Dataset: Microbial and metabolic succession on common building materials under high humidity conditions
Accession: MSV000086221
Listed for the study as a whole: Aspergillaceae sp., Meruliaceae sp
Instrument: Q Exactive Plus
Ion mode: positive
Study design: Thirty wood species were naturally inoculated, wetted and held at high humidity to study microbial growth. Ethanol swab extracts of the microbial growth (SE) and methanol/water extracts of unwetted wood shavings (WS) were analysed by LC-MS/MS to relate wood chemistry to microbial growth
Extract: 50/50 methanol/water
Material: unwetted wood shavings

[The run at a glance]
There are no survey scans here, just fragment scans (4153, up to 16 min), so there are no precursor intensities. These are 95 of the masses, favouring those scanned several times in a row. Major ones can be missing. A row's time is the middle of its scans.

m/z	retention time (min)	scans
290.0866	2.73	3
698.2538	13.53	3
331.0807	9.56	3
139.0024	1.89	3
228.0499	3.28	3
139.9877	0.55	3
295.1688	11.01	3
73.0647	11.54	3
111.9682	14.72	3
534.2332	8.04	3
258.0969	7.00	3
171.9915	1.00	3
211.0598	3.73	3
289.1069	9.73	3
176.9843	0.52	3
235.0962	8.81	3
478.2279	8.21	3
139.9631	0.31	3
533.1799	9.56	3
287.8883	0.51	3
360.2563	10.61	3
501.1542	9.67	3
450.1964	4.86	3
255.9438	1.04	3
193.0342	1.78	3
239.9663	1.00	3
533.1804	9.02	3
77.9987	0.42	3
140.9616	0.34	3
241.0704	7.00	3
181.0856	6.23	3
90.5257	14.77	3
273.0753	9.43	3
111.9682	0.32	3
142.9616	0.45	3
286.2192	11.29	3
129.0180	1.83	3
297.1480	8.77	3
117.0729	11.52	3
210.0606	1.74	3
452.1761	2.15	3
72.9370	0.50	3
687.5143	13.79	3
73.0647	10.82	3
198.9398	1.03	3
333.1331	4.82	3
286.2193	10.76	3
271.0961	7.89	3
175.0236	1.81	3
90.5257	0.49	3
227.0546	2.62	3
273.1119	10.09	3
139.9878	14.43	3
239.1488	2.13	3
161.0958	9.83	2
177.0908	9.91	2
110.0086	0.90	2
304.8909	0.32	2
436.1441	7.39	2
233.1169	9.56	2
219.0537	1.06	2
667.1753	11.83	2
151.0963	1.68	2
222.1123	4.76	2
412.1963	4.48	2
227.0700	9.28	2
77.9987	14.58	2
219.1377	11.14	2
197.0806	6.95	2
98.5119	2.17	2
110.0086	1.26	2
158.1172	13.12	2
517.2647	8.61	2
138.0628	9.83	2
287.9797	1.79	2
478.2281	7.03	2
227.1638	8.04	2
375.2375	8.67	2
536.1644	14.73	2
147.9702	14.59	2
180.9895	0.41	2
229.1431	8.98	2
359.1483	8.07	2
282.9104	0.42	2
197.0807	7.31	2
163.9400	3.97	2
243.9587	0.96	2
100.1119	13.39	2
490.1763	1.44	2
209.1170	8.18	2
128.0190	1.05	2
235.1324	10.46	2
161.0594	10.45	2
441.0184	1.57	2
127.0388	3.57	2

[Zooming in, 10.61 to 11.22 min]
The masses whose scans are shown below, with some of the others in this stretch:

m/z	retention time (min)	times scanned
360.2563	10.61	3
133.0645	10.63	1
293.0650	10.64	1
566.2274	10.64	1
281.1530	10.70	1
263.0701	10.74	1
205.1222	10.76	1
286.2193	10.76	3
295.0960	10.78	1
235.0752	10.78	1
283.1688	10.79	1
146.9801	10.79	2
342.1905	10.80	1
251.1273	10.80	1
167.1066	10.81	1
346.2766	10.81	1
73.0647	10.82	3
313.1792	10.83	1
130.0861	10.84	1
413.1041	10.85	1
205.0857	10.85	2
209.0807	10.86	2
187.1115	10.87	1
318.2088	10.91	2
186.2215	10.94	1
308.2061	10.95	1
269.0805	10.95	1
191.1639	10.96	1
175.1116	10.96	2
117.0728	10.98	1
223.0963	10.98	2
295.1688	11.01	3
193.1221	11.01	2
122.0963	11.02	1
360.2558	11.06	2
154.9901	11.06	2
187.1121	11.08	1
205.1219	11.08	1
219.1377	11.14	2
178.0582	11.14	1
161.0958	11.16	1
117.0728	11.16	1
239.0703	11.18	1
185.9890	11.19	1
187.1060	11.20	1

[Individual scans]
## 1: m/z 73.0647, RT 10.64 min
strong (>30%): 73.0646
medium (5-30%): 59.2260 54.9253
Composition C4H9O+; not identified further. This scan alone may not settle the call.

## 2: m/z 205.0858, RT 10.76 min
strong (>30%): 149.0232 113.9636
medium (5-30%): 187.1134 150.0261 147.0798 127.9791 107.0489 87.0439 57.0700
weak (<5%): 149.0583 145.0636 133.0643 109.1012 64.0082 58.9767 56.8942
Tentatively Monobutyl phthalate, CCCCOC(=O)c1ccccc1C(=O)O (C12H14O4, [M+H-H2O]+). Confidence 0.70.
Ranked candidates for C12H14O4 [M+H-H2O]+: Monobutyl phthalate, CCCCOC(=O)c1ccccc1C(=O)O: 0.70; not listed: 0.30

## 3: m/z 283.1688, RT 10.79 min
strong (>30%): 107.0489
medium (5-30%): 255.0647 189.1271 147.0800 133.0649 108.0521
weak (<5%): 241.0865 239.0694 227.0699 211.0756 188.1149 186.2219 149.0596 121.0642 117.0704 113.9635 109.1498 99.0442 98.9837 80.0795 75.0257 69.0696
Composition C19H23O2+; not identified further. Confidence 1.00.
Ranked candidates for C19H24O3 [M+H-H2O]+: Centrolobol, Oc1ccc(CCCCC(O)CCc2ccc(O)cc2)cc1: 0.10; not listed: 0.90

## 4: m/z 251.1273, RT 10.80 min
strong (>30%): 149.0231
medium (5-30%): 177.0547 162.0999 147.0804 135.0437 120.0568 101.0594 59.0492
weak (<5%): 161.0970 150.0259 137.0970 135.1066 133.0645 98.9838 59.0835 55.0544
Likely formula C14H18O4 ([M+H]+, ion C14H19O4+). Confidence 0.96. Class: Benzene and substituted derivatives.
Ranked candidates for C14H18O4 [M+H]+: Dipropyl phthalate, CCCOC(=O)c1ccccc1C(=O)OCCC: 0.14; 2-O-butyl 1-O-ethyl benzene-1,2-dicarboxylate, CCCCOC(=O)c1ccccc1C(=O)OCC: 0.07; Diisopropyl phthalate, CC(C)OC(=O)c1ccccc1C(=O)OC(C)C: 0.04; not listed: 0.75

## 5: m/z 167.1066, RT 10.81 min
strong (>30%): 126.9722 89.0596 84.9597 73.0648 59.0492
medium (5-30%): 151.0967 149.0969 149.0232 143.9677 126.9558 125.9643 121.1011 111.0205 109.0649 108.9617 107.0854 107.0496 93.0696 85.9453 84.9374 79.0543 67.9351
Composition C10H15O2+; not identified further. Confidence 0.93.

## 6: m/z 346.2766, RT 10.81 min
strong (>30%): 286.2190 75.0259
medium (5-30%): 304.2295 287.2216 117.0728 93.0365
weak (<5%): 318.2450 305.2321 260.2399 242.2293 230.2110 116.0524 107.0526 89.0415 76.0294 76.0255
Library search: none. Ranked ion formulas (unconfirmed): C19H40NO2S+ 0.89. The first would be C19H39NO2S as [M+H]+. Neutral losses: C3H6 to 304.2295.

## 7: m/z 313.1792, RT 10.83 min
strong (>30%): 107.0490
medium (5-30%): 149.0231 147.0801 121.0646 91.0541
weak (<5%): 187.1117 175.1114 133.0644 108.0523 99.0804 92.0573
Best ion formula, uncertain: C20H25O3+. Confidence 0.85.

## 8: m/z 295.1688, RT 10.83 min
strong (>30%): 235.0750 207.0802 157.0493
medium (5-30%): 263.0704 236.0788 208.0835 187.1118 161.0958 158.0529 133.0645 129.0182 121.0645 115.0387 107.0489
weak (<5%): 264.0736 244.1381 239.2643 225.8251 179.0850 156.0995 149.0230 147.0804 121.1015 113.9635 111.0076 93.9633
Best ion formula, uncertain: C20H23O2+. Another ion of the same compound would help confirm this. Much of the strong signal is not assigned to this ion.

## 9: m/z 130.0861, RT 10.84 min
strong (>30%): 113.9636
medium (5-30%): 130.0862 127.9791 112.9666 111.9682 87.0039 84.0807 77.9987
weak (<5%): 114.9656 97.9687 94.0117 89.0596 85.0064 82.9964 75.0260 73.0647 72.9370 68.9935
Likely formula C6H11NO2 ([M+H]+, ion C6H12NO2+). Much of the strong signal is not assigned to this ion.

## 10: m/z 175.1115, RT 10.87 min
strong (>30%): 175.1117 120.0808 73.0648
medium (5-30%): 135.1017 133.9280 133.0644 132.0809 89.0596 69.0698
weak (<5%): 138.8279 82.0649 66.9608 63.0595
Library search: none. No formula scored well. Neutral losses: C3H6 to 133.0644. Fragments with one fitting formula: 132.0809 C9H10N+, 120.0808 C8H10N+, 69.0698 C5H9+. Commonly read as 120.0808 (phenylalanine immonium), though other structures fit.

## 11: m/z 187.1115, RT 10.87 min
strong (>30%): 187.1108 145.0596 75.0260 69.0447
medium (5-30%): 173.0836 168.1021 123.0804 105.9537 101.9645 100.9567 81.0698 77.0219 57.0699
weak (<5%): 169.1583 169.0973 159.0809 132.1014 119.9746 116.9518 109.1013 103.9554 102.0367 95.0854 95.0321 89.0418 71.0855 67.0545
Best ion formula, uncertain: C13H15O+. Possibly formed in the source. Much of the strong signal is not assigned to this ion.

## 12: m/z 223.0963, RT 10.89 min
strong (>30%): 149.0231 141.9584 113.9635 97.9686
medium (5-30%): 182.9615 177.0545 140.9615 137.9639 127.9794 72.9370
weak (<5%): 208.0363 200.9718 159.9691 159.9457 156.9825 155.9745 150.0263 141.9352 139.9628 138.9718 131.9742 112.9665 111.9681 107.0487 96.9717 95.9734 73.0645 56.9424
Composition C12H15O4+; not identified further. Another ion of the same compound would help confirm this. Much of the strong signal is not assigned to this ion.

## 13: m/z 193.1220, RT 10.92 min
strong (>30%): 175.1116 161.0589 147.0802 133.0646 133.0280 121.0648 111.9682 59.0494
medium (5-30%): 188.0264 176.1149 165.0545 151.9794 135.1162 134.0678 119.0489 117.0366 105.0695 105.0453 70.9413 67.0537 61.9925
Likely formula C12H16O2 ([M+H]+, ion C12H17O2+). Confidence 0.93.
Ranked candidates for C12H16O2 [M+H]+: 2-(5-methyl-2,3-dihydro-1-benzofuran-2-yl)propan-2-ol, Cc1ccc2c(c1)CC(C(C)(C)O)O2: 0.10; not listed: 0.90

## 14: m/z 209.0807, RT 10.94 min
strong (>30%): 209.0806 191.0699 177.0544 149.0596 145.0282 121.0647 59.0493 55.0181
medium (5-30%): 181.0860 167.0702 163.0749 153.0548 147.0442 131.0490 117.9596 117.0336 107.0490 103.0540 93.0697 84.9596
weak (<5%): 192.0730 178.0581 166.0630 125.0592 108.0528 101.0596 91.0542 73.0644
C11H12O4, [M+H]+: Sinapaldehyde or an isomer (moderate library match). COc1cc(C=CC=O)cc(OC)c1O

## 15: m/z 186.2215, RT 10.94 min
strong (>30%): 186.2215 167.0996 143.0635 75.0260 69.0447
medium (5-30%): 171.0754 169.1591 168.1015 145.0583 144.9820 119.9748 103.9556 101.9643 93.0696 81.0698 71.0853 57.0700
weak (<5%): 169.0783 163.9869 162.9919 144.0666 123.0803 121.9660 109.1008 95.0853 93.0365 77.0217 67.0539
Best ion formula, uncertain: C12H28N+. The call may need more than this one scan. Much of the strong signal is not assigned to this ion.

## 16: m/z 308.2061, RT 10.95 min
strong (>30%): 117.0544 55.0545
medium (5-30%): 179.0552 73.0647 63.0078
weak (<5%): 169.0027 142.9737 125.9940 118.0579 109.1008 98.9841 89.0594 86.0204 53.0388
Composition C14H30NO6+; not identified further. Confidence 0.99.

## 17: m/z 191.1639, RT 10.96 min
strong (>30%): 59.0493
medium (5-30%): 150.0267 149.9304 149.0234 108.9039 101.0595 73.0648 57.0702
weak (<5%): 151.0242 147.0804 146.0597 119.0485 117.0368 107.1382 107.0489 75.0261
Likely formula C10H22O3 ([M+H]+, ion C10H23O3+). Confidence 0.97. Class: Organooxygen compounds.
Ranked candidates for C10H22O3 [M+H]+: 1-(1-butoxypropan-2-yloxy)propan-2-ol, CCCCOCC(C)OCC(C)O: 0.17; 3-(3-butoxypropoxy)propan-1-ol, CCCCOCCCOCCCO (in silico): 0.03; not listed: 0.80

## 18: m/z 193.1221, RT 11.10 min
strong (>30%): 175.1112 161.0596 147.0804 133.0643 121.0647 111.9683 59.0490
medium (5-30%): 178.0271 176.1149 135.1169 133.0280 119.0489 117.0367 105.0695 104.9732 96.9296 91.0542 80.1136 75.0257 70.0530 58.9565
Likely formula C12H16O2 ([M+H]+, ion C12H17O2+). Confidence 0.93.
Ranked candidates for C12H16O2 [M+H]+: 2-(5-methyl-2,3-dihydro-1-benzofuran-2-yl)propan-2-ol, Cc1ccc2c(c1)CC(C(C)(C)O)O2: 0.10; not listed: 0.90

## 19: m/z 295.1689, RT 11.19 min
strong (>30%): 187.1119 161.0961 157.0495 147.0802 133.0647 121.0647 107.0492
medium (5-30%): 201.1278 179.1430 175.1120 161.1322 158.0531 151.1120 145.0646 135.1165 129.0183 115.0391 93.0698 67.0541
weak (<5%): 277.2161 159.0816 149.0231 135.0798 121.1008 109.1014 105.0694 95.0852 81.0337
Best ion formula, uncertain: C20H23O2+. Confidence 0.65.

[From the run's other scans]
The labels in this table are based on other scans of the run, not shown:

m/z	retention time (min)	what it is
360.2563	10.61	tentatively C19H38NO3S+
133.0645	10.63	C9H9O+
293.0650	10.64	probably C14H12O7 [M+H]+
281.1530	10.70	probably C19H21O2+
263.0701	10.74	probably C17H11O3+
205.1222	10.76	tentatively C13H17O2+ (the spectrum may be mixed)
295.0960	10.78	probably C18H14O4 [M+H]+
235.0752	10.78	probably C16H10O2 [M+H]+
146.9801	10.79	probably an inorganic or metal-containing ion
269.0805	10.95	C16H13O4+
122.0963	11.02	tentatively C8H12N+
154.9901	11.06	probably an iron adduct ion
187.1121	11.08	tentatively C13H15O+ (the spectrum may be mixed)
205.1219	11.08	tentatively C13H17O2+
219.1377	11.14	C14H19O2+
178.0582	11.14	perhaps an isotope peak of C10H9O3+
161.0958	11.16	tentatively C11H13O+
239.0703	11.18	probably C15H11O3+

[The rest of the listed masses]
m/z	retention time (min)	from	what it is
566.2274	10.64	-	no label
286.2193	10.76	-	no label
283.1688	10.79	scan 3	C19H23O2+
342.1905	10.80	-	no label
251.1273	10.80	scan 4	probably C14H18O4 [M+H]+
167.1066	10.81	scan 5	C10H15O2+
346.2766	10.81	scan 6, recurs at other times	no label (perhaps background, or a peak's tail)
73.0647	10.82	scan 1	probably C4H9O+
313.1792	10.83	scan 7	tentatively C20H25O3+
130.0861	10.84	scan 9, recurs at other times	probably C6H11NO2 [M+H]+ (the spectrum may be mixed) (perhaps background, or a peak's tail)
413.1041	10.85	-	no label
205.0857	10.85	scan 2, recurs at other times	tentatively Monobutyl phthalate, C12H14O4 [M+H-H2O]+, usually a lab contaminant (perhaps background, or a peak's tail)
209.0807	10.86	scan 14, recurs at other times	tentatively Sinapaldehyde or an isomer, C11H12O4 [M+H]+ (perhaps background, or a peak's tail)
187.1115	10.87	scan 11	tentatively C13H15O+ (the spectrum may be mixed)
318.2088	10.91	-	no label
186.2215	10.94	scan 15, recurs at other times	tentatively C12H28N+ (the spectrum may be mixed) (perhaps background, or a peak's tail)
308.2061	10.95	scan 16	C14H30NO6+
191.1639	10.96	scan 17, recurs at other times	probably C10H22O3 [M+H]+ (perhaps background, or a peak's tail)
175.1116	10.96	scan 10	no label
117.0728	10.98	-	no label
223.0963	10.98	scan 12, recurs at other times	probably C12H15O4+ (the spectrum may be mixed) (perhaps background, or a peak's tail)
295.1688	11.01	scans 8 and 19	tentatively C20H23O2+ (the spectrum may be mixed)
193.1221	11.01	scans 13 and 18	probably C12H16O2 [M+H]+
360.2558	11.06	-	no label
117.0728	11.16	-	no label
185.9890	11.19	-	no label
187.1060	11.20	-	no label